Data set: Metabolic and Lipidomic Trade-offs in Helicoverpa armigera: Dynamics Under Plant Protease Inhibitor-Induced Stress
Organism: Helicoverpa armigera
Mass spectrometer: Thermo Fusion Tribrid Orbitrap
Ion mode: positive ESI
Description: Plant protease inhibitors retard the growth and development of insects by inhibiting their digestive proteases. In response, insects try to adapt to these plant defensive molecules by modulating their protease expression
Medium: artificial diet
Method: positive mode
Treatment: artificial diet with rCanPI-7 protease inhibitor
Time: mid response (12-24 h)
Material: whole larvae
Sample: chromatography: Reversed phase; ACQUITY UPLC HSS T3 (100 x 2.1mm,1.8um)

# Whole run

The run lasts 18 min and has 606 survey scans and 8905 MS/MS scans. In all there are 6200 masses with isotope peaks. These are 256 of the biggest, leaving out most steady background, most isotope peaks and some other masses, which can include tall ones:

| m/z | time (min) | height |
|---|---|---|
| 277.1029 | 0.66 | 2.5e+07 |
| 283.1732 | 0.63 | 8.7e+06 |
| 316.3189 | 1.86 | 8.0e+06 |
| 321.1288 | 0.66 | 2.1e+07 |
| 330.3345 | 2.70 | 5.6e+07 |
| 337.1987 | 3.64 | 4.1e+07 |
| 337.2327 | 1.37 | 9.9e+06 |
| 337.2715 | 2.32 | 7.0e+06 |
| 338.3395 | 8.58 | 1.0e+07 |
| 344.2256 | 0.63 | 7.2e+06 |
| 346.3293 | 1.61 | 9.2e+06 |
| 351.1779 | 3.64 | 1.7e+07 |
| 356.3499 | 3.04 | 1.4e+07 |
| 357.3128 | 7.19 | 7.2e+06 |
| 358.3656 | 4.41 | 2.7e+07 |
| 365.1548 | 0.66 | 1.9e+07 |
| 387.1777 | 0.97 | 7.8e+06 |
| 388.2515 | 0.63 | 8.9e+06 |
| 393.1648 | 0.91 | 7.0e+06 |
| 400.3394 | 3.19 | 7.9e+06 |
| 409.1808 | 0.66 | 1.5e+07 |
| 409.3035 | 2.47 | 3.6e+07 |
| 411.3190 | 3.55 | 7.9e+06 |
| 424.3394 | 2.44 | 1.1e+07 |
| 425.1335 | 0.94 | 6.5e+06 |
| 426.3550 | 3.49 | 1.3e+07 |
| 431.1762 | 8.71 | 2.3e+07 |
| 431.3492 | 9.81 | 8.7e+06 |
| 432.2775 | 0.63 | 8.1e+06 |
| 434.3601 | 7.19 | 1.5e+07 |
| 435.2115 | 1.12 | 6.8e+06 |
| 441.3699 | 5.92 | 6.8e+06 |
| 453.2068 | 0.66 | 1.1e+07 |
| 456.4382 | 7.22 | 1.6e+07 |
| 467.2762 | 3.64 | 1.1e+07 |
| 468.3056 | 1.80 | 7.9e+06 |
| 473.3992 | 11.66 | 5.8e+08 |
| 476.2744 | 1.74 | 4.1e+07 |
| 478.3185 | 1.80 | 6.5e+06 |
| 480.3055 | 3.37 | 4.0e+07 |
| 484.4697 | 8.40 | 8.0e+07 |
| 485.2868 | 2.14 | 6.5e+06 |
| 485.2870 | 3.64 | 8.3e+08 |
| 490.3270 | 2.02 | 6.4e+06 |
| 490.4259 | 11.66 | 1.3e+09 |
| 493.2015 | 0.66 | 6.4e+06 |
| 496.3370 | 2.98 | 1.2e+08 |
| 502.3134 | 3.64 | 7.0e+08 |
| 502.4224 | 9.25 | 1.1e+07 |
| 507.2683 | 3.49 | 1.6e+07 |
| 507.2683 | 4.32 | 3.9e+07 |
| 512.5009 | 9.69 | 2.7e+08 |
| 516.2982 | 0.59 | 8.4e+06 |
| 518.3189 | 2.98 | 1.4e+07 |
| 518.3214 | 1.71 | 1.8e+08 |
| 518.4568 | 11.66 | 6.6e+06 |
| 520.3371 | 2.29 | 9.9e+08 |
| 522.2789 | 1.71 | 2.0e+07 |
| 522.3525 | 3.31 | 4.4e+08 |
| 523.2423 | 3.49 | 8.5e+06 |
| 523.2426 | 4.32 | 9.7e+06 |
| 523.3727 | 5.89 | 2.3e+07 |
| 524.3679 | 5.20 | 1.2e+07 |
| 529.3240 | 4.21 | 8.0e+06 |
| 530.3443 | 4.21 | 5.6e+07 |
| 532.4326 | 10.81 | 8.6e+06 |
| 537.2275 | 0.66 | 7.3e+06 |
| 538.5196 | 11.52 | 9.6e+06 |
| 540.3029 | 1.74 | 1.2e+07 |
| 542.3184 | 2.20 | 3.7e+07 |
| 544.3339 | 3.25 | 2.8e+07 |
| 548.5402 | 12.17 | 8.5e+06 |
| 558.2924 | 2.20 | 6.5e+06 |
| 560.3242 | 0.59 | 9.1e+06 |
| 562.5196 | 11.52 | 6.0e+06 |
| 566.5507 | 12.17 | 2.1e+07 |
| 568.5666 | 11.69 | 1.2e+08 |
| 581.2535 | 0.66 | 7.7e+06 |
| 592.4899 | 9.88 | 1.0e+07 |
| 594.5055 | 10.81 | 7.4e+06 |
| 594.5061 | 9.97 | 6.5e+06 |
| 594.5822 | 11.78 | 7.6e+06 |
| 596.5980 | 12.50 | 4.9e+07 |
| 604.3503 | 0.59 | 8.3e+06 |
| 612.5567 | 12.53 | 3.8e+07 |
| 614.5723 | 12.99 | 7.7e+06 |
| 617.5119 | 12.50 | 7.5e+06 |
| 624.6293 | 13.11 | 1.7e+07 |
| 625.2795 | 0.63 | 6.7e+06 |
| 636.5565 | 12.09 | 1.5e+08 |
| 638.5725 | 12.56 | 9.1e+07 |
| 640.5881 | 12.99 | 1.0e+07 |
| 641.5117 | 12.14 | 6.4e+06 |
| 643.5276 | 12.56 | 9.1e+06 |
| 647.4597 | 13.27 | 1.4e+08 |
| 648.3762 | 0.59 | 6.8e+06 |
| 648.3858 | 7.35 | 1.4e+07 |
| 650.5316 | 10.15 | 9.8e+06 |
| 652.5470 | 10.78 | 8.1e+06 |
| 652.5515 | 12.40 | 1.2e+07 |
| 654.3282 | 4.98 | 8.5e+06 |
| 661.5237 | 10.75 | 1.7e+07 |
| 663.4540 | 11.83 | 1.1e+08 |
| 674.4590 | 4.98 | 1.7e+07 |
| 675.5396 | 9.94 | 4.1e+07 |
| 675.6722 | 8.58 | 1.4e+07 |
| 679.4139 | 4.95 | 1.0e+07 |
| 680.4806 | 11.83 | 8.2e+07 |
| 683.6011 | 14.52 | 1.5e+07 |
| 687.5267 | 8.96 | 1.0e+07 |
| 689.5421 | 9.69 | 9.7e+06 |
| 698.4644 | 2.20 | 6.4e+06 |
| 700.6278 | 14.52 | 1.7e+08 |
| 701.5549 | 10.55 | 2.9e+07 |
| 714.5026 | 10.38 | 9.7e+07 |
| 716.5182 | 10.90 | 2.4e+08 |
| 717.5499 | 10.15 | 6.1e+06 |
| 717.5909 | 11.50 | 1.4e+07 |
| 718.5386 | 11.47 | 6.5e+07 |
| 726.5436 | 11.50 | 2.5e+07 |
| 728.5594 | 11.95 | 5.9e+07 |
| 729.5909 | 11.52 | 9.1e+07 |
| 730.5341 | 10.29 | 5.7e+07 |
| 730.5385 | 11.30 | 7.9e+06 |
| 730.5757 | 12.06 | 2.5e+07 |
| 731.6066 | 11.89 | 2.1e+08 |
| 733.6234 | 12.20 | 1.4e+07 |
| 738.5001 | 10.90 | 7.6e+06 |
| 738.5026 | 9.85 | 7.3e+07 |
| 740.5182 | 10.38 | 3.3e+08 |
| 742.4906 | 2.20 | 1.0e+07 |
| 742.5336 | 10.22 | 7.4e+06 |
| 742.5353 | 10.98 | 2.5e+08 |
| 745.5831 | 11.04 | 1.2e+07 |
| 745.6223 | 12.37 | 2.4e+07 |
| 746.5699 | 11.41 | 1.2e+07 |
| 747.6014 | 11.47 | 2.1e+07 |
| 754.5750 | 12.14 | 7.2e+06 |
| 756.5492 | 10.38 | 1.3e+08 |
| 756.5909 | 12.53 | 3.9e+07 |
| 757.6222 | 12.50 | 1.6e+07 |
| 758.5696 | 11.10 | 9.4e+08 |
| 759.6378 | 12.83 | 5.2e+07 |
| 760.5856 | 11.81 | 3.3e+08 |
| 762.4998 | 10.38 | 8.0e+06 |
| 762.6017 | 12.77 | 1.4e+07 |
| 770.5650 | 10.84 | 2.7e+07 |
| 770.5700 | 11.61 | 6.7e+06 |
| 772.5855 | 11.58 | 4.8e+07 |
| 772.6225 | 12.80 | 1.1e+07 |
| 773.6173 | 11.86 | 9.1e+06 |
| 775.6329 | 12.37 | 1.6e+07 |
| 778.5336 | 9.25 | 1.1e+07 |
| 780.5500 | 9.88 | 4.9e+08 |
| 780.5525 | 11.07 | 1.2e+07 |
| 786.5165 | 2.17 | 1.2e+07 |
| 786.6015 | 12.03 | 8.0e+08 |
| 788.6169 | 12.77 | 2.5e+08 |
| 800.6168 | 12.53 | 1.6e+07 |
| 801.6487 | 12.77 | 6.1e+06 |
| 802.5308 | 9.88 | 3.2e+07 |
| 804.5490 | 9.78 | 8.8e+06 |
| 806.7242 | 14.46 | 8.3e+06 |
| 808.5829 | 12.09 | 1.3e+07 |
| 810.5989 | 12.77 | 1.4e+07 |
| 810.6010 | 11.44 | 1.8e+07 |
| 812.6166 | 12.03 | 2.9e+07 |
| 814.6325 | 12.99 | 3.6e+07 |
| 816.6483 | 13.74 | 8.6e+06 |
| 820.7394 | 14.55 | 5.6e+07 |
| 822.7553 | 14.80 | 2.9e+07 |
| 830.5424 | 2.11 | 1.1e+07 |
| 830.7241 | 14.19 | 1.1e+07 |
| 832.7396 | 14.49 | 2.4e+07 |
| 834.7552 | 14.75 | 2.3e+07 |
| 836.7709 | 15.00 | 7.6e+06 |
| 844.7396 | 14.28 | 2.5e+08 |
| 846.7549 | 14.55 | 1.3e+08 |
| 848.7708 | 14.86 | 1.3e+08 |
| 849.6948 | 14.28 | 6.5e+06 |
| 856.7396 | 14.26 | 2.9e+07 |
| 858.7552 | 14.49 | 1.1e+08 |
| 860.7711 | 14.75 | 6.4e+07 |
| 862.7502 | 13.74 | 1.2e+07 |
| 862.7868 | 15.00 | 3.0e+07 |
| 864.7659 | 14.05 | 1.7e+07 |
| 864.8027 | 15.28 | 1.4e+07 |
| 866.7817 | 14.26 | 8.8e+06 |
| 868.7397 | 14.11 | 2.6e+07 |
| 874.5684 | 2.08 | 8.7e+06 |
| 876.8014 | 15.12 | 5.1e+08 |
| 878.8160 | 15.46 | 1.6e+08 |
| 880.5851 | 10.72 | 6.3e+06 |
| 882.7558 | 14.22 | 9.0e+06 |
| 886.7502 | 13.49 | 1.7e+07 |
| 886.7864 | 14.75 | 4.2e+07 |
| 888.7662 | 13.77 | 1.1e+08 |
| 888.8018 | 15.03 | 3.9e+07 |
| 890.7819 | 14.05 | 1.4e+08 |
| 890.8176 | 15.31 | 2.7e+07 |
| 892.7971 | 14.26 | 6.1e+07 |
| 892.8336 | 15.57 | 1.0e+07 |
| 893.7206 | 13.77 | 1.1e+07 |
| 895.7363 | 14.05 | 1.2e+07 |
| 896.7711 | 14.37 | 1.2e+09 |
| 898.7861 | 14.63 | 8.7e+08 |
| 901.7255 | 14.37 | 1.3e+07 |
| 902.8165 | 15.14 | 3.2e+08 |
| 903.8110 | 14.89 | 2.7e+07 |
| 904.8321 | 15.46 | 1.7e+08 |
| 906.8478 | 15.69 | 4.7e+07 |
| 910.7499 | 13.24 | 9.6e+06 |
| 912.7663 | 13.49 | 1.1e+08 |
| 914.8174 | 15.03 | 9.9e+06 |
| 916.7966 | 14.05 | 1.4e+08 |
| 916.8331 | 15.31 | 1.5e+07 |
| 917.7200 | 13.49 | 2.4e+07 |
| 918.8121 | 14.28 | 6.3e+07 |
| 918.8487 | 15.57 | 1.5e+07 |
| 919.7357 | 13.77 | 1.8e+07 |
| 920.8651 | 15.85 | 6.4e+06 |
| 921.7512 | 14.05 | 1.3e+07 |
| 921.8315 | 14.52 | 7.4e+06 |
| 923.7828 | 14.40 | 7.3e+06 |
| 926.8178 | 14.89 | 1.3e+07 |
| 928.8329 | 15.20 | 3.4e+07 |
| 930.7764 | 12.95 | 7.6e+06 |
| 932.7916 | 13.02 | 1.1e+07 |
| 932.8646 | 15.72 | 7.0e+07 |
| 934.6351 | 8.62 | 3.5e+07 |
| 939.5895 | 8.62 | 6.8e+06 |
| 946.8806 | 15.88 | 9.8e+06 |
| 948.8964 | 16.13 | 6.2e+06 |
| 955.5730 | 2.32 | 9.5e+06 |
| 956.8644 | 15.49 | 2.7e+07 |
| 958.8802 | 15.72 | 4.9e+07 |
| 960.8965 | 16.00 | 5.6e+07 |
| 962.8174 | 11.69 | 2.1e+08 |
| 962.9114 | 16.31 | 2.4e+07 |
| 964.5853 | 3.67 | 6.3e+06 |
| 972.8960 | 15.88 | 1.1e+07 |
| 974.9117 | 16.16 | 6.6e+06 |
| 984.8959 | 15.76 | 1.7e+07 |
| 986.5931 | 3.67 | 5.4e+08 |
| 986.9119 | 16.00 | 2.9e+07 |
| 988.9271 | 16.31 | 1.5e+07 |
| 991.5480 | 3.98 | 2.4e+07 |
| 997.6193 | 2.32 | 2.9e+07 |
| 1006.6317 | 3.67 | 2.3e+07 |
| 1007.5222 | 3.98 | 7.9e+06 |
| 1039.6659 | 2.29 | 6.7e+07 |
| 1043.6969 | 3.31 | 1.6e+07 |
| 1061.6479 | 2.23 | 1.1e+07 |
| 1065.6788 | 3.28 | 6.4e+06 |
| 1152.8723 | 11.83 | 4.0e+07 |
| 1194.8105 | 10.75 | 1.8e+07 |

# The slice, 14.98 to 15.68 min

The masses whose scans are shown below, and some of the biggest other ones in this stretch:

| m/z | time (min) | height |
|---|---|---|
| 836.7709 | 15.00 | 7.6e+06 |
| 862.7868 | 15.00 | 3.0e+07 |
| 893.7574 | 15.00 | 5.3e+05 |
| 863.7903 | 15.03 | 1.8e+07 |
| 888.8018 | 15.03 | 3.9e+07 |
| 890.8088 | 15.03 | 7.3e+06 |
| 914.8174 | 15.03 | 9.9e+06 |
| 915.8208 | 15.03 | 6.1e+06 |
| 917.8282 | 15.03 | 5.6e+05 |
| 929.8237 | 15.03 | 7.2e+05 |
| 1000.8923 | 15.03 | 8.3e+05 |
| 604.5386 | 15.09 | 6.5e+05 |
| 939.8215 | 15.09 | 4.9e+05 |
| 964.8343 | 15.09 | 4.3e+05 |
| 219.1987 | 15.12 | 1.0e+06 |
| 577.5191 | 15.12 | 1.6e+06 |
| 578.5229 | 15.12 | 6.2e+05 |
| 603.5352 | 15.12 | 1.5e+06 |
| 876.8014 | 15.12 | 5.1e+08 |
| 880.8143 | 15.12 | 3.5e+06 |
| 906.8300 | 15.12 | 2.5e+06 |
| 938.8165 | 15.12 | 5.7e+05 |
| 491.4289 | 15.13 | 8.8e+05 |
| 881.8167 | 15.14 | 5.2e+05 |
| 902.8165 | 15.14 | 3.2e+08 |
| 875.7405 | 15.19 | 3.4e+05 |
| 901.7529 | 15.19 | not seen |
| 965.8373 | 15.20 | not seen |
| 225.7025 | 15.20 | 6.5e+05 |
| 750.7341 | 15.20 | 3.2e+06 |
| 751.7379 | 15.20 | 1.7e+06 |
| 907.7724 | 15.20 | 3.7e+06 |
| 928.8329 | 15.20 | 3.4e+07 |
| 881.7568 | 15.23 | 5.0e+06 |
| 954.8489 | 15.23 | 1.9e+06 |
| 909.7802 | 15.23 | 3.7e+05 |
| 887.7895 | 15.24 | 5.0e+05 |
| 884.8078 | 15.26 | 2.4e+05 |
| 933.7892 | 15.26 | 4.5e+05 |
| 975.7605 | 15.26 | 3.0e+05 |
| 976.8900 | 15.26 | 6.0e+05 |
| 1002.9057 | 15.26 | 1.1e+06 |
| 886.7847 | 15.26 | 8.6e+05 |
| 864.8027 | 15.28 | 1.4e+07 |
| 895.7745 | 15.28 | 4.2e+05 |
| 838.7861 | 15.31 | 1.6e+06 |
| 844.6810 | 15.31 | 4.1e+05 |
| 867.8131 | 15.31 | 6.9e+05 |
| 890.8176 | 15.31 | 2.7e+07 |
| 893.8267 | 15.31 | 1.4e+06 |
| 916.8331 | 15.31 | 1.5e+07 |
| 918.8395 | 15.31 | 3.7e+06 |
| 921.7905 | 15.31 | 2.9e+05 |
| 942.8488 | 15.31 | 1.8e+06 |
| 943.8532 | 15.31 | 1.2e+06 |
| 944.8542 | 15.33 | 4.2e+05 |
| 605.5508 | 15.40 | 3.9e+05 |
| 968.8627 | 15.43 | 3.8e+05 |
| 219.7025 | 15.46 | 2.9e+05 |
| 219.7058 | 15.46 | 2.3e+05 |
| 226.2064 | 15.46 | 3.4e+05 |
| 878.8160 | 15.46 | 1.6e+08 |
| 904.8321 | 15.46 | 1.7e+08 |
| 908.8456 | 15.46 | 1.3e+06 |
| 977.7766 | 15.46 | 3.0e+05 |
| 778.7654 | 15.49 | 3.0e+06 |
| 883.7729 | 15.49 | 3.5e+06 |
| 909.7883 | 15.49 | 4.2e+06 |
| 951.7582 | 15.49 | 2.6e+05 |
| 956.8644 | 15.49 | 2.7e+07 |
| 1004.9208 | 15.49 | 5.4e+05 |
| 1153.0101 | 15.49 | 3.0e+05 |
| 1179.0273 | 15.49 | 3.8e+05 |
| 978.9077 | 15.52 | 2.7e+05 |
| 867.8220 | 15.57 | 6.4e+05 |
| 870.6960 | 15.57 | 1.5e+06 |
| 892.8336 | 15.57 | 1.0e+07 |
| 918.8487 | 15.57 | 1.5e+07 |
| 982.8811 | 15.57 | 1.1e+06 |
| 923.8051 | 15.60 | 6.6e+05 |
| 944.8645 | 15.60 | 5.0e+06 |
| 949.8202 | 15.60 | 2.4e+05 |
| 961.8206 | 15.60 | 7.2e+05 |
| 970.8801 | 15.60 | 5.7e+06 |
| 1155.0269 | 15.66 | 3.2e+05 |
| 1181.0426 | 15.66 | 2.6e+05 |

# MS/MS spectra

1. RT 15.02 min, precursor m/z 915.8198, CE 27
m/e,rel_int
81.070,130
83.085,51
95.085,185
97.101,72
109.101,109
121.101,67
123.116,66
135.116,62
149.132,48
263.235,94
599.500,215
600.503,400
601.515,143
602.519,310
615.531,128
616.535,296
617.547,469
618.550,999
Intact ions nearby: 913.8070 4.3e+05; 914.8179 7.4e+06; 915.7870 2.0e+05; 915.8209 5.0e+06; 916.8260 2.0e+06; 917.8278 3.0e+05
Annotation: Composition C57H107N2O6+; not identified further. Another ion of the same compound would help confirm this.
Peak formulas, by exact mass: 263.235: C18H31O+ | 149.132: C11H17+ | 135.116: C10H15+ | 123.116: C9H15+ | 121.101: C9H13+ | 109.101: C8H13+ | 97.101: C7H13+ | 95.085: C7H11+ | 83.085: C6H11+ | 81.070: C6H9+

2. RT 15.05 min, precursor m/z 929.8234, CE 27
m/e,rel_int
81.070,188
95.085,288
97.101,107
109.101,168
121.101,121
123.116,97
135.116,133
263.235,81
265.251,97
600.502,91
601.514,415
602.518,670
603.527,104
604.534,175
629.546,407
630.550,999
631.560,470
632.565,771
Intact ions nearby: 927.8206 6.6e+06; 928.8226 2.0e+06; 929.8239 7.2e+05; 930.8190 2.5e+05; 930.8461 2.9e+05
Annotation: Level 4: C58H105NO6 | [M+NH4]+.
Peak formulas, by exact mass: 265.251: C18H33O+ | 263.235: C18H31O+ | 135.116: C10H15+ | 123.116: C9H15+ | 121.101: C9H13+ | 109.101: C8H13+ | 97.101: C7H13+ | 95.085: C7H11+ | 81.070: C6H9+

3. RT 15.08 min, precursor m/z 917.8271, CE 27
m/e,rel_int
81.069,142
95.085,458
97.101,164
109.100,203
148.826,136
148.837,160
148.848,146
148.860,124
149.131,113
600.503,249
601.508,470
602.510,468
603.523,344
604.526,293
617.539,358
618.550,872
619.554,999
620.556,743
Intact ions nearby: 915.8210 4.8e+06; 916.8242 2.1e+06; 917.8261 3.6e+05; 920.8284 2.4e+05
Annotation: Tentative composition C58H110NO6+. Class: Glycerolipids. The selected precursor is its M+1 isotope peak.

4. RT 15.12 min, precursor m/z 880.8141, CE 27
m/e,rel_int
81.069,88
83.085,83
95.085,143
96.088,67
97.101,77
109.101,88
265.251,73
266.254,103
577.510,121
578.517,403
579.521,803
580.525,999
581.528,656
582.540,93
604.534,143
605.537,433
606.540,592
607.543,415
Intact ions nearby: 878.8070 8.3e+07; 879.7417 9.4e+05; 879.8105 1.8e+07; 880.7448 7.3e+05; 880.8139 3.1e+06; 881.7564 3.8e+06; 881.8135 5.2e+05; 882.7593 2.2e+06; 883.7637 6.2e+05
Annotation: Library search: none. No confident formula. Low-mass fragments fit 109.101 C8H13+, 97.101 C7H13+, 95.085 C7H11+, 83.085 C6H11+, 81.069 C6H9+.

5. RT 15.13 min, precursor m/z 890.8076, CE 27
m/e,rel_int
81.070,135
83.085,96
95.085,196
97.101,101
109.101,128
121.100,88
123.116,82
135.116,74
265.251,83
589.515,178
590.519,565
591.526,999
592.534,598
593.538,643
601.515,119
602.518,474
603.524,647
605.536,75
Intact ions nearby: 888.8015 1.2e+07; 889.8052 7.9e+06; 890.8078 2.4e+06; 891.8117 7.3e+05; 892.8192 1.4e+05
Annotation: Composition C56H106NO6+; not identified further. Class: Glycerolipids. The selected precursor is its M+2 isotope peak.

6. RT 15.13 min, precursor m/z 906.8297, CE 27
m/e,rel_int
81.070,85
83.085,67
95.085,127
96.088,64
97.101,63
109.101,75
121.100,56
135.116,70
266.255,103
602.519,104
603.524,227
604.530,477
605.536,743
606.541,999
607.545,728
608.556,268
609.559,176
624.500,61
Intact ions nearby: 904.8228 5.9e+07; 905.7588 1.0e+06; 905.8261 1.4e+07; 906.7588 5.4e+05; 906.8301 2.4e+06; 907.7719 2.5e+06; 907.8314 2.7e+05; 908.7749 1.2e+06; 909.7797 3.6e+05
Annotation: Tentative composition C57H110NO6+. The selected precursor is its M+2 isotope peak.

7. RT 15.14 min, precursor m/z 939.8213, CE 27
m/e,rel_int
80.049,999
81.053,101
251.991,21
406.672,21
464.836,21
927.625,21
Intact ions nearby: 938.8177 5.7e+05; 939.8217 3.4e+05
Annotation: Tentative composition C60H108NO6+. The selected precursor is its M+1 isotope peak.

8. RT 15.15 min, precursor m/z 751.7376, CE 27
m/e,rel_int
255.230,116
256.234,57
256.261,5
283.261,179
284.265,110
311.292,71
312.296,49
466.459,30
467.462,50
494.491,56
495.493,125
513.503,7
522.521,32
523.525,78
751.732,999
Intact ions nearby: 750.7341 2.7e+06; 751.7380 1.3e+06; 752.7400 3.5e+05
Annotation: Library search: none. Formula candidates: C52H95O2+, score 0.33.

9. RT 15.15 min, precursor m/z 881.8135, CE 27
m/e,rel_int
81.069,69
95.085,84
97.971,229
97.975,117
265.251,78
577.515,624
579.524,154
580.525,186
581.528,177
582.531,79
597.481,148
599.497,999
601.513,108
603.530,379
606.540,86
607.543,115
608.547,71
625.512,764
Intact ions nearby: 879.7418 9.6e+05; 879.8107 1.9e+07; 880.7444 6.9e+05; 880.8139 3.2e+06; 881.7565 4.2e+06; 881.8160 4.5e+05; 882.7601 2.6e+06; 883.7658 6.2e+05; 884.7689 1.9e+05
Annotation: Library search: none. No confident formula. Low-mass fragments fit 95.085 C7H11+, 81.069 C6H9+. The spectrum may be mixed.

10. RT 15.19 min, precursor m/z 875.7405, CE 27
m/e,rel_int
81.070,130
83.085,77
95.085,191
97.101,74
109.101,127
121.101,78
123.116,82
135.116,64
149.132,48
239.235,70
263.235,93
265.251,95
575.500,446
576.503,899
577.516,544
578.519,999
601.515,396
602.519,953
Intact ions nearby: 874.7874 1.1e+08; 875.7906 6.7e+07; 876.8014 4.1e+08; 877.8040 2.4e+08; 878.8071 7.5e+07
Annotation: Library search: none. No confident formula. Low-mass fragments fit 135.116 C10H15+, 123.116 C9H15+, 121.101 C9H13+, 109.101 C8H13+, 97.101 C7H13+, 95.085 C7H11+, 83.085 C6H11+, 81.070 C6H9+. The spectrum may be mixed.

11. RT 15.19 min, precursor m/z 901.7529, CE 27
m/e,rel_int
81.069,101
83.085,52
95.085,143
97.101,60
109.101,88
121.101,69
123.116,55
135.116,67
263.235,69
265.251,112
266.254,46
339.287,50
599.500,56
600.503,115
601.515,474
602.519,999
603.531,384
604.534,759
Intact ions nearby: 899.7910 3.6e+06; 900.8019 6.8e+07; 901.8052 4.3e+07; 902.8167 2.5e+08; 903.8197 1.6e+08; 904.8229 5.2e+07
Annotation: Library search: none. No confident formula. Low-mass fragments fit 135.116 C10H15+, 123.116 C9H15+, 121.101 C9H13+, 109.101 C8H13+, 97.101 C7H13+, 95.085 C7H11+, 83.085 C6H11+, 81.069 C6H9+.

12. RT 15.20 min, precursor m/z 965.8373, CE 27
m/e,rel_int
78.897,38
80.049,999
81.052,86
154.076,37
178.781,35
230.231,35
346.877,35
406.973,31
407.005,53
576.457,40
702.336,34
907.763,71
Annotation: Tentative composition C62H110NO6+. The selected precursor is its M+1 isotope peak.

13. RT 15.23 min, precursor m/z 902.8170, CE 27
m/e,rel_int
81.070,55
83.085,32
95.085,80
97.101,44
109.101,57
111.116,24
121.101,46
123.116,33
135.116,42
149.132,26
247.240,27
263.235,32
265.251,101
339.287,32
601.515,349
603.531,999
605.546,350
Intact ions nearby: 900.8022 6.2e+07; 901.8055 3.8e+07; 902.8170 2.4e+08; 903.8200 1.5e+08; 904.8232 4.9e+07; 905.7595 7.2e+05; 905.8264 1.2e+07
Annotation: Level 3: TG 54:3 | C57H104O6 | [M+NH4]+.
Peak formulas, by exact mass: 605.546: C39H73O4+ | 603.531: C39H71O4+ | 601.515: C39H69O4+ | 265.251: C18H33O+ | 135.116: C10H15+ | 121.101: C9H13+ | 109.101: C8H13+ | 97.101: C7H13+ | 95.085: C7H11+ | 81.070: C6H9+

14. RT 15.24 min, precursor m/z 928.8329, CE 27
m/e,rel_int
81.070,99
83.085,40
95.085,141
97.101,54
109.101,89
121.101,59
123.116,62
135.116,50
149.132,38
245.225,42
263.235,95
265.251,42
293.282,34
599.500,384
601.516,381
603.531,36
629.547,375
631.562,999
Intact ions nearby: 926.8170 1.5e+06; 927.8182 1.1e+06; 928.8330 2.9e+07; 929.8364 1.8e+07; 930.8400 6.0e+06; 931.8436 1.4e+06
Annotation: Level 3: TG 56:4 | C59H106O6 | [M+NH4]+.
Peak formulas, by exact mass: 631.562: C41H75O4+ | 629.547: C41H73O4+ | 601.516: C39H69O4+ | 599.500: C39H67O4+ | 265.251: C18H33O+ | 263.235: C18H31O+ | 245.225: C18H29+ | 135.116: C10H15+ | 123.116: C9H15+ | 121.101: C9H13+ | 109.101: C8H13+ | 97.101: C7H13+ | 95.085: C7H11+ | 83.085: C6H11+ | 81.070: C6H9+

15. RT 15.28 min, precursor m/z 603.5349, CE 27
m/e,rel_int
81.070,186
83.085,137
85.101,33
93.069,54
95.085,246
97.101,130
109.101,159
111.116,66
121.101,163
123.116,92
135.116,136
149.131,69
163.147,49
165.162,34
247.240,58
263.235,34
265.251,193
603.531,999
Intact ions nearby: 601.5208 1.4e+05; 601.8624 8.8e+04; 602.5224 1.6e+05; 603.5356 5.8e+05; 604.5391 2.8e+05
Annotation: Composition C39H71O4+; not identified further. Class: Glycerolipids. A better scan would help confirm this.
Peak formulas, by exact mass: 603.531: precursor | 265.251: C18H33O+ | 263.235: C18H31O+ | 247.240: C18H31+ | 165.162: C12H21+ | 163.147: C12H19+ | 149.131: C11H17+ | 135.116: C10H15+ | 123.116: C9H15+ | 121.101: C9H13+ | 111.116: C8H15+ | 109.101: C8H13+ | 97.101: C7H13+ | 95.085: C7H11+ | 93.069: C7H9+ | 85.101: C6H13+ | 83.085: C6H11+ | 81.070: C6H9+

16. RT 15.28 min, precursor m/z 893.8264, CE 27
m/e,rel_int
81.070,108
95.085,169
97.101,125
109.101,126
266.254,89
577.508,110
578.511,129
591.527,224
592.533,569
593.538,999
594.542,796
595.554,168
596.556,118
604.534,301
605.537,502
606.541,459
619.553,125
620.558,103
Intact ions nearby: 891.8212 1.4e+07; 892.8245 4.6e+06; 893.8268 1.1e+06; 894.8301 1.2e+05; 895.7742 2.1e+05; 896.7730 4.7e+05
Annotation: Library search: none. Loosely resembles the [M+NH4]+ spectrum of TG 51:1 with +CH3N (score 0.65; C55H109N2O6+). No confident formula. Low-mass fragments fit 109.101 C8H13+, 97.101 C7H13+, 95.085 C7H11+, 81.070 C6H9+.

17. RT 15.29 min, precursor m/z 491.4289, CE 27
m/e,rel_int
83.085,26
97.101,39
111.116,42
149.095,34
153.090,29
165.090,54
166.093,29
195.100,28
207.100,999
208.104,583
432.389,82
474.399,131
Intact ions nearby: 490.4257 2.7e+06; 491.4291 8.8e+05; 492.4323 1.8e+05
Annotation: [M+NH4]+ of C31H52O3; a weak lead is alpha-TOCHOPHERYL ACETATE, CC(=O)Oc1c(C)c(C)c2c(c1C)CCC(C)(CCCC(C)CCCC(C)CCCC(C)C)O2 or something close to it. Class: Prenol lipids. The selected precursor is its M+1 isotope peak.

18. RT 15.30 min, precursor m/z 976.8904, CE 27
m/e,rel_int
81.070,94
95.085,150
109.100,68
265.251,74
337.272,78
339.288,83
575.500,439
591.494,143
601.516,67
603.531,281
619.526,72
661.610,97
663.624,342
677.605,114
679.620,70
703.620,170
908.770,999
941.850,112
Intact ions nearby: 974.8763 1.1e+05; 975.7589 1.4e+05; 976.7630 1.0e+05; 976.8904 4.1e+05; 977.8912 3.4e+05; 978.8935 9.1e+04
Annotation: Tentative composition C61H118NO7+.
Peak formulas, by exact mass: 941.850: C61H113O6+ | 703.620: C45H83O5+ | 679.620: C43H83O5+ | 677.605: C43H81O5+ | 663.624: C43H83O4+ | 661.610: C43H81O4+ | 619.526: C39H71O5+ | 603.531: C39H71O4+ | 591.494: C37H67O5+ | 575.500: C37H67O4+ | 339.288: C21H39O3+ | 337.272: C21H37O3+ | 265.251: C18H33O+ | 109.100: C8H13+ | 95.085: C7H11+ | 81.070: C6H9+

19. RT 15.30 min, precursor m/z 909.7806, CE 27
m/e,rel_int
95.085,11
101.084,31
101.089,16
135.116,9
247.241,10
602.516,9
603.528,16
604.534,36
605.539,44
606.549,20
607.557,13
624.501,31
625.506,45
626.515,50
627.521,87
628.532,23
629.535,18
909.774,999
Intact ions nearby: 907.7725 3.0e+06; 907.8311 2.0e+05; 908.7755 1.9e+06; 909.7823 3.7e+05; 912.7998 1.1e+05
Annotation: Composition C57H106NaO6+; not identified further. Another ion of the same compound would help confirm this.

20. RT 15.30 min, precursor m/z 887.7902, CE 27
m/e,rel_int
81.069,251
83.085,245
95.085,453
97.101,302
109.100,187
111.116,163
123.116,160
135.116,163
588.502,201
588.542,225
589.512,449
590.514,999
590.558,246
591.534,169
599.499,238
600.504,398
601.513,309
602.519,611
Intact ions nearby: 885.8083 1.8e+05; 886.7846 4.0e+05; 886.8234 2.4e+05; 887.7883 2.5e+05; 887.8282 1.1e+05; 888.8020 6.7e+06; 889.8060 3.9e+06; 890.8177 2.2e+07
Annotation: Composition C56H104NO6+; not identified further. Class: Glycerolipids. The selected precursor is its M+1 isotope peak.

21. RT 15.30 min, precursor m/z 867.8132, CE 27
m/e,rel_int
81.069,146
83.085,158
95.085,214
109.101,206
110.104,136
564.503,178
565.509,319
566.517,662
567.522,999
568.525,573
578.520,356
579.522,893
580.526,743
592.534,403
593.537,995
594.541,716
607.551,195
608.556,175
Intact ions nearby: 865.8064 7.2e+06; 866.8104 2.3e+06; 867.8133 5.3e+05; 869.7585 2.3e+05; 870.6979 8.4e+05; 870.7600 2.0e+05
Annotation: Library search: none. No confident formula. Low-mass fragments fit 109.101 C8H13+, 95.085 C7H11+, 83.085 C6H11+, 81.069 C6H9+.

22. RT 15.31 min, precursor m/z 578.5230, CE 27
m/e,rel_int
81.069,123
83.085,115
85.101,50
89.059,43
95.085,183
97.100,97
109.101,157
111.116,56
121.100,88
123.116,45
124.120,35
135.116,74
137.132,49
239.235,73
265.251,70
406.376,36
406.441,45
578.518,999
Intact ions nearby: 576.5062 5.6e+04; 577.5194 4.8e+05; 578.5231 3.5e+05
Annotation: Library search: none. No confident formula. Low-mass fragments fit 135.116 C10H15+, 111.116 C8H15+, 109.101 C8H13+, 97.100 C7H13+, 95.085 C7H11+, 89.059 C4H9O2+, 85.101 C6H13+, 83.085 C6H11+. Commonly read as 89.059 (polyethylene glycol unit), though other structures fit.

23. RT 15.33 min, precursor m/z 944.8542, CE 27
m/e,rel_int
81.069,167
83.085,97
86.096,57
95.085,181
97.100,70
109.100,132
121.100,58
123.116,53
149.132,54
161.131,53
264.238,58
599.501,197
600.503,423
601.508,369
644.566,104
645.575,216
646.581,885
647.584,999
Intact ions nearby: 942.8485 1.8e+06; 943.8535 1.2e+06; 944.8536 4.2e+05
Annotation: Composition C60H112NO6+; not identified further. Class: Glycerolipids. The selected precursor is its M+2 isotope peak.

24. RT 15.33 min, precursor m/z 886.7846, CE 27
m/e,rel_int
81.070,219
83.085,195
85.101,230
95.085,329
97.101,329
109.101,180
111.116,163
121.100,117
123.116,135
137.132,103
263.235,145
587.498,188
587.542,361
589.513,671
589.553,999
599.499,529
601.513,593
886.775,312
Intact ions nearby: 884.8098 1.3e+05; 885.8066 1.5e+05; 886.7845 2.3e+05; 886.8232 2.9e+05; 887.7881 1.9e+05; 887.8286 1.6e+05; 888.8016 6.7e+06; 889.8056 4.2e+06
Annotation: Composition C56H104NO6+; not identified further. Class: Glycerolipids. A better scan would help confirm this. The spectrum may be mixed.
Peak formulas, by exact mass: 886.775: precursor | 601.513: C39H69O4+ | 599.499: C39H67O4+ | 589.553: C39H73O3+ | 589.513: C38H69O4+ | 587.498: C38H67O4+ | 263.235: C18H31O+ | 137.132: C10H17+ | 123.116: C9H15+ | 121.100: C9H13+ | 111.116: C8H15+ | 109.101: C8H13+ | 97.101: C7H13+ | 95.085: C7H11+ | 85.101: C6H13+ | 83.085: C6H11+ | 81.070: C6H9+

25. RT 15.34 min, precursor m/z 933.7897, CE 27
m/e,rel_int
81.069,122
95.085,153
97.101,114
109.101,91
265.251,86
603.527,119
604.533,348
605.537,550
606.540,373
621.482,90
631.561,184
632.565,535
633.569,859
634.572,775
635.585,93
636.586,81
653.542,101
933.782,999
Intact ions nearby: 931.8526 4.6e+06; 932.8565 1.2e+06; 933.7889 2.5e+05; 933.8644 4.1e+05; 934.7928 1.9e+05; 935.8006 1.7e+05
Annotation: Appears at about the same time as scan 14, and the two masses fit one molecule, C59H106O6, as [M+NH4]+ there and [M+Na]+ here. The ion is then C59H106NaO6+.

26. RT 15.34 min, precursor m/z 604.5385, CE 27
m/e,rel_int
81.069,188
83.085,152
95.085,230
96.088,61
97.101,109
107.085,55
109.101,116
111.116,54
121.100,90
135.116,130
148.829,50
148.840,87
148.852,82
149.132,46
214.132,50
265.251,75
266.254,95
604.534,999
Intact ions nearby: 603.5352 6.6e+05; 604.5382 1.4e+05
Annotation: Tentative composition C39H71O4+.

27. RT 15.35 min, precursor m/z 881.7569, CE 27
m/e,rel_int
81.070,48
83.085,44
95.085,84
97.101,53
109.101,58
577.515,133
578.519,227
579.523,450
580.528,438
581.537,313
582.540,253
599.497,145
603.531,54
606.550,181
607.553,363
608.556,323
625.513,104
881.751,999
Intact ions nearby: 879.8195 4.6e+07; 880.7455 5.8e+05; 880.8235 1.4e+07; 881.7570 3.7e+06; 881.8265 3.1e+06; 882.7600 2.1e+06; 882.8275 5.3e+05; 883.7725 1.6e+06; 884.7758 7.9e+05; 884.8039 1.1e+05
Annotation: Composition C55H102NaO6+; not identified further. A better scan would help confirm this.

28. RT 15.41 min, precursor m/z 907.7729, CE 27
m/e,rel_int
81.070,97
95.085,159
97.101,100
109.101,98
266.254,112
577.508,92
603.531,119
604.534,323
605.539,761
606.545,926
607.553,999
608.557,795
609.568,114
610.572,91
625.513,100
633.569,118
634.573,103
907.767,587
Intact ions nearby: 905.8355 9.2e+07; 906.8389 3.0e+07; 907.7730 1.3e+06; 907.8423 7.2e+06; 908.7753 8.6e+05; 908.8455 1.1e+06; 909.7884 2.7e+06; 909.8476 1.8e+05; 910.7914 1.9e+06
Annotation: Appears at about the same time as scan 13, and the two masses fit one molecule, C57H104O6, as [M+NH4]+ there and [M+Na]+ here. That would make the ion C57H104NaO6+.

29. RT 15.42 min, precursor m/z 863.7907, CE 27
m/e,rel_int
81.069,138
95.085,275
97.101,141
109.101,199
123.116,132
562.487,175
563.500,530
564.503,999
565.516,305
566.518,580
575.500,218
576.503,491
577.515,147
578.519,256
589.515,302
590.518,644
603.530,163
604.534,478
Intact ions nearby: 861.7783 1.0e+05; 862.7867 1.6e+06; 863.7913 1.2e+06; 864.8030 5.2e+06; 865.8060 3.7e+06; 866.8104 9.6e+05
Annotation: Composition C54H104NO6+; not identified further. Class: Glycerolipids. The selected precursor is its M+1 isotope peak.

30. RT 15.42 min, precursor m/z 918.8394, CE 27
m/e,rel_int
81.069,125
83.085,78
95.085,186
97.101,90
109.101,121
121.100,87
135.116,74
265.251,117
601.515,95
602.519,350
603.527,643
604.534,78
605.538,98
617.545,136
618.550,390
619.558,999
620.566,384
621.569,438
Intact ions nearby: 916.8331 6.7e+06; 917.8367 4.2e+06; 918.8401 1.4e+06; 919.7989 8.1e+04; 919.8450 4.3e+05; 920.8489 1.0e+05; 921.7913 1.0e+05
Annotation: Composition C58H110NO6+; not identified further. Class: Glycerolipids. The selected precursor is its M+2 isotope peak.

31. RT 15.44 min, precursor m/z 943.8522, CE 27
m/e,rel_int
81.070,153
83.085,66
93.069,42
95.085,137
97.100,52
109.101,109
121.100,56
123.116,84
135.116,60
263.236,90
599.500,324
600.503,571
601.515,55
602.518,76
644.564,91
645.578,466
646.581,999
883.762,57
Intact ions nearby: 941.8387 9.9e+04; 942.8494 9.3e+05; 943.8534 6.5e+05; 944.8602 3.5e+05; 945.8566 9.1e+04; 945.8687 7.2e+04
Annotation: Tentative composition C59H111N2O6+. Another ion of the same compound would help confirm this.
Peak formulas, by exact mass: 644.564: C41H74NO4+ | 263.236: C18H31O+ | 135.116: C10H15+ | 123.116: C9H15+ | 121.100: C9H13+ | 109.101: C8H13+ | 97.100: C7H13+ | 95.085: C7H11+ | 93.069: C7H9+ | 83.085: C6H11+ | 81.070: C6H9+

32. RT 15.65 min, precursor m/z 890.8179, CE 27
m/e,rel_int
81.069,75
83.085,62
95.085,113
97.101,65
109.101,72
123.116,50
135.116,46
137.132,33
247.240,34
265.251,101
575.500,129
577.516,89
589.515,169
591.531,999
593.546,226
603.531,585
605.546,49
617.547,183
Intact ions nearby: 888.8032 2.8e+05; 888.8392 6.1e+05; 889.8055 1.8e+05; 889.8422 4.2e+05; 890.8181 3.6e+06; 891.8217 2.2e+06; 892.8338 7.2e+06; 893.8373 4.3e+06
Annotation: triacylglycerol; TG 53:2; C56H104O6; [M+NH4]+.
Peak formulas, by exact mass: 617.547: C40H73O4+ | 605.546: C39H73O4+ | 603.531: C39H71O4+ | 593.546: C38H73O4+ | 591.531: C38H71O4+ | 589.515: C38H69O4+ | 577.516: C37H69O4+ | 575.500: C37H67O4+ | 265.251: C18H33O+ | 135.116: C10H15+ | 123.116: C9H15+ | 109.101: C8H13+ | 97.101: C7H13+ | 95.085: C7H11+ | 83.085: C6H11+ | 81.069: C6H9+

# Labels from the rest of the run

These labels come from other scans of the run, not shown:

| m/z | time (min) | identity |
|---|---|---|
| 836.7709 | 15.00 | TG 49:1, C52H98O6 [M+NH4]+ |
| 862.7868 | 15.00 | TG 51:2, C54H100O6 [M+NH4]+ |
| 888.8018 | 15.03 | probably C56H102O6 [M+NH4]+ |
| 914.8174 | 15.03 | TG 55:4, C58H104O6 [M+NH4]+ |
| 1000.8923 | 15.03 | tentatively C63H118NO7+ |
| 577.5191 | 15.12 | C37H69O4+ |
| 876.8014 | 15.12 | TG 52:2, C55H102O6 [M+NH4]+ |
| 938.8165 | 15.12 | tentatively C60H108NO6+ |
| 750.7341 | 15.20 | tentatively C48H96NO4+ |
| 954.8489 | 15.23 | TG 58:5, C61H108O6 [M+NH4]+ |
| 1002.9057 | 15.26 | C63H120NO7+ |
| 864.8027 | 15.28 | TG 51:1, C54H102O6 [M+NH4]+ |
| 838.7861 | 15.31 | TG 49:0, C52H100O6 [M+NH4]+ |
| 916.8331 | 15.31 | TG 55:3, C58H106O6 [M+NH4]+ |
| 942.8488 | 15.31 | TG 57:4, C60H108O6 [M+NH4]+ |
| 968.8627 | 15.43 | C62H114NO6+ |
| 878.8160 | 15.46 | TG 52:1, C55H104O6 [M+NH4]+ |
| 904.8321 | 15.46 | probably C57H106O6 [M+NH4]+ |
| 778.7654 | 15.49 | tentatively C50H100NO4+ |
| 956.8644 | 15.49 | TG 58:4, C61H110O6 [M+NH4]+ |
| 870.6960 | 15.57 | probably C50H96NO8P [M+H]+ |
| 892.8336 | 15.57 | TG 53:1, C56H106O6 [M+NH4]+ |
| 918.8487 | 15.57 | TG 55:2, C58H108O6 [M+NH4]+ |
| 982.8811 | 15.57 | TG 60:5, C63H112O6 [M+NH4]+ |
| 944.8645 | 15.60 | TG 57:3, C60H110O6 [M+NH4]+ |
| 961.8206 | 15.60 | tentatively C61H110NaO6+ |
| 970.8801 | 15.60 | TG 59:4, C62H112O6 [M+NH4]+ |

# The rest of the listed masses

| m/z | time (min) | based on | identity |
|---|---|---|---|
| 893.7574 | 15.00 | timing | probably [M+Na]+ of the molecule that gives 888.8018 (C56H102O6) |
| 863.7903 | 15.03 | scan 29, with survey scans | probably an isotope peak of 862.7868 |
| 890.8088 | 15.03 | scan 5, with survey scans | probably an isotope peak of 888.8018 |
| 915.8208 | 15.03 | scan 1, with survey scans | probably an isotope peak of 914.8174, and not the ion that its scan alone suggests |
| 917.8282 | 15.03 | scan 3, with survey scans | probably an isotope peak of 914.8174 |
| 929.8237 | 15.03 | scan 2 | probably C58H105NO6 [M+NH4]+ |
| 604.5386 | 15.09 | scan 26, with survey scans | probably an isotope peak of 603.5352 |
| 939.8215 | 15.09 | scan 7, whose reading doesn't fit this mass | unknown |
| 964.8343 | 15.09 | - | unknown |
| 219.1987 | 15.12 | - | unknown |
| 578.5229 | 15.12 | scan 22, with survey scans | probably an isotope peak of 577.5191 |
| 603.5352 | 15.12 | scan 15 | probably C39H71O4+ |
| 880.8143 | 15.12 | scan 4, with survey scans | probably an isotope peak of 879.8107 |
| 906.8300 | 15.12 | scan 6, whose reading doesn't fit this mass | unknown |
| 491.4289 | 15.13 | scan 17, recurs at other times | perhaps an isotope peak of C31H56NO3+ (perhaps background, or a peak's tail) |
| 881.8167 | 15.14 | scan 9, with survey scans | probably an isotope peak of 879.8107 |
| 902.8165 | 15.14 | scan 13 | TG 54:3, C57H104O6 [M+NH4]+ |
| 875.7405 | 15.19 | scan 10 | unknown |
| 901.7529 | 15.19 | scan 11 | unknown |
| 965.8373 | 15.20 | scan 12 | perhaps an isotope peak of C62H110NO6+ (not in the survey scan, so doubtful) |
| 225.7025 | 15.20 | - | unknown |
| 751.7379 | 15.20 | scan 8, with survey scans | probably an isotope peak of 750.7341 |
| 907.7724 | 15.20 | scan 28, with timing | probably [M+Na]+ of the molecule that gives 902.8165 (TG 54:3) |
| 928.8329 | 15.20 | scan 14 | TG 56:4, C59H106O6 [M+NH4]+ |
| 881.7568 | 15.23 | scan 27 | probably C55H102NaO6+ |
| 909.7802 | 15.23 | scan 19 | probably C57H106NaO6+ |
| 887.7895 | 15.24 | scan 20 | perhaps an isotope peak of C56H104NO6+ |
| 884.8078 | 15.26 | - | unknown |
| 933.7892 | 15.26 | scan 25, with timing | probably [M+Na]+ of the molecule that gives 928.8329 (TG 56:4) |
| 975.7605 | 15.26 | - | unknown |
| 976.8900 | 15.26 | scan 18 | tentatively C61H118NO7+ |
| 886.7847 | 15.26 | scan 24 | probably C56H104NO6+ (the spectrum may be mixed) |
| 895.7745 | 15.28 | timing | probably [M+Na]+ of the molecule that gives 890.8176 (TG 53:2) |
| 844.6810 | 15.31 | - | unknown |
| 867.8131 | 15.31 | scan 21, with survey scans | probably an isotope peak of 864.8027 |
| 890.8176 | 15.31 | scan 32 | TG 53:2, C56H104O6 [M+NH4]+ |
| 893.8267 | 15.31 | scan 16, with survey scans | probably an isotope peak of 890.8176 |
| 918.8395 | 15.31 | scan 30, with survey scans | probably an isotope peak of 916.8331 |
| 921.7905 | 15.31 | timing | probably [M+Na]+ of the molecule that gives 916.8331 (TG 55:3) |
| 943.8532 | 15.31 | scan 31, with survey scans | probably an isotope peak of 942.8488, and not the ion that its scan alone suggests |
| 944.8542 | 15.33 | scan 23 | perhaps an isotope peak of C60H112NO6+ |
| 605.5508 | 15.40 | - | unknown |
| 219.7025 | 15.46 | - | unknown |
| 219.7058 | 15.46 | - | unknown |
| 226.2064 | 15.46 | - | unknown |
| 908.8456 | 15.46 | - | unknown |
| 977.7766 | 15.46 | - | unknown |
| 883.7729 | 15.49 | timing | probably [M+Na]+ of the molecule that gives 878.8160 (TG 52:1) |
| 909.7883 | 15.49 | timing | probably [M+Na]+ of the molecule that gives 904.8321 (C57H106O6) |
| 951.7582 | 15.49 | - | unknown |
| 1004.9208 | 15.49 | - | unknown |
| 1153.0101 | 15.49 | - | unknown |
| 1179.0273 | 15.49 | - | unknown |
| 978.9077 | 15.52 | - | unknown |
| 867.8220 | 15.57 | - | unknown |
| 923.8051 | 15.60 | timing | probably [M+Na]+ of the molecule that gives 918.8487 (TG 55:2) |
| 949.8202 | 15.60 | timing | probably [M+Na]+ of the molecule that gives 944.8645 (TG 57:3) |
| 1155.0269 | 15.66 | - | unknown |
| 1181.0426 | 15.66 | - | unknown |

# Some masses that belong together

- At 15.03 min, 2 masses probably come from one molecule, C56H102O6: 888.8018 [M+NH4]+ and 893.7574 [M+Na]+.
- At 15.14 min, 2 masses probably come from one molecule, TG 54:3 (C57H104O6): 902.8165 [M+NH4]+ and 907.7724 [M+Na]+.
- At 15.20 min, 2 masses probably come from one molecule, TG 56:4 (C59H106O6): 928.8329 [M+NH4]+ and 933.7892 [M+Na]+.
- At 15.31 min, 2 masses probably come from one molecule, TG 53:2 (C56H104O6): 890.8176 [M+NH4]+ and 895.7745 [M+Na]+.
- At 15.31 min, 2 masses probably come from one molecule, TG 55:3 (C58H106O6): 916.8331 [M+NH4]+ and 921.7905 [M+Na]+.
- At 15.46 min, 2 masses probably come from one molecule, TG 52:1 (C55H104O6): 878.8160 [M+NH4]+ and 883.7729 [M+Na]+.
- At 15.46 min, 2 masses probably come from one molecule, C57H106O6: 904.8321 [M+NH4]+ and 909.7883 [M+Na]+.
- At 15.57 min, 2 masses probably come from one molecule, TG 55:2 (C58H108O6): 918.8487 [M+NH4]+ and 923.8051 [M+Na]+.
- At 15.60 min, 2 masses probably come from one molecule, TG 57:3 (C60H110O6): 944.8645 [M+NH4]+ and 949.8202 [M+Na]+.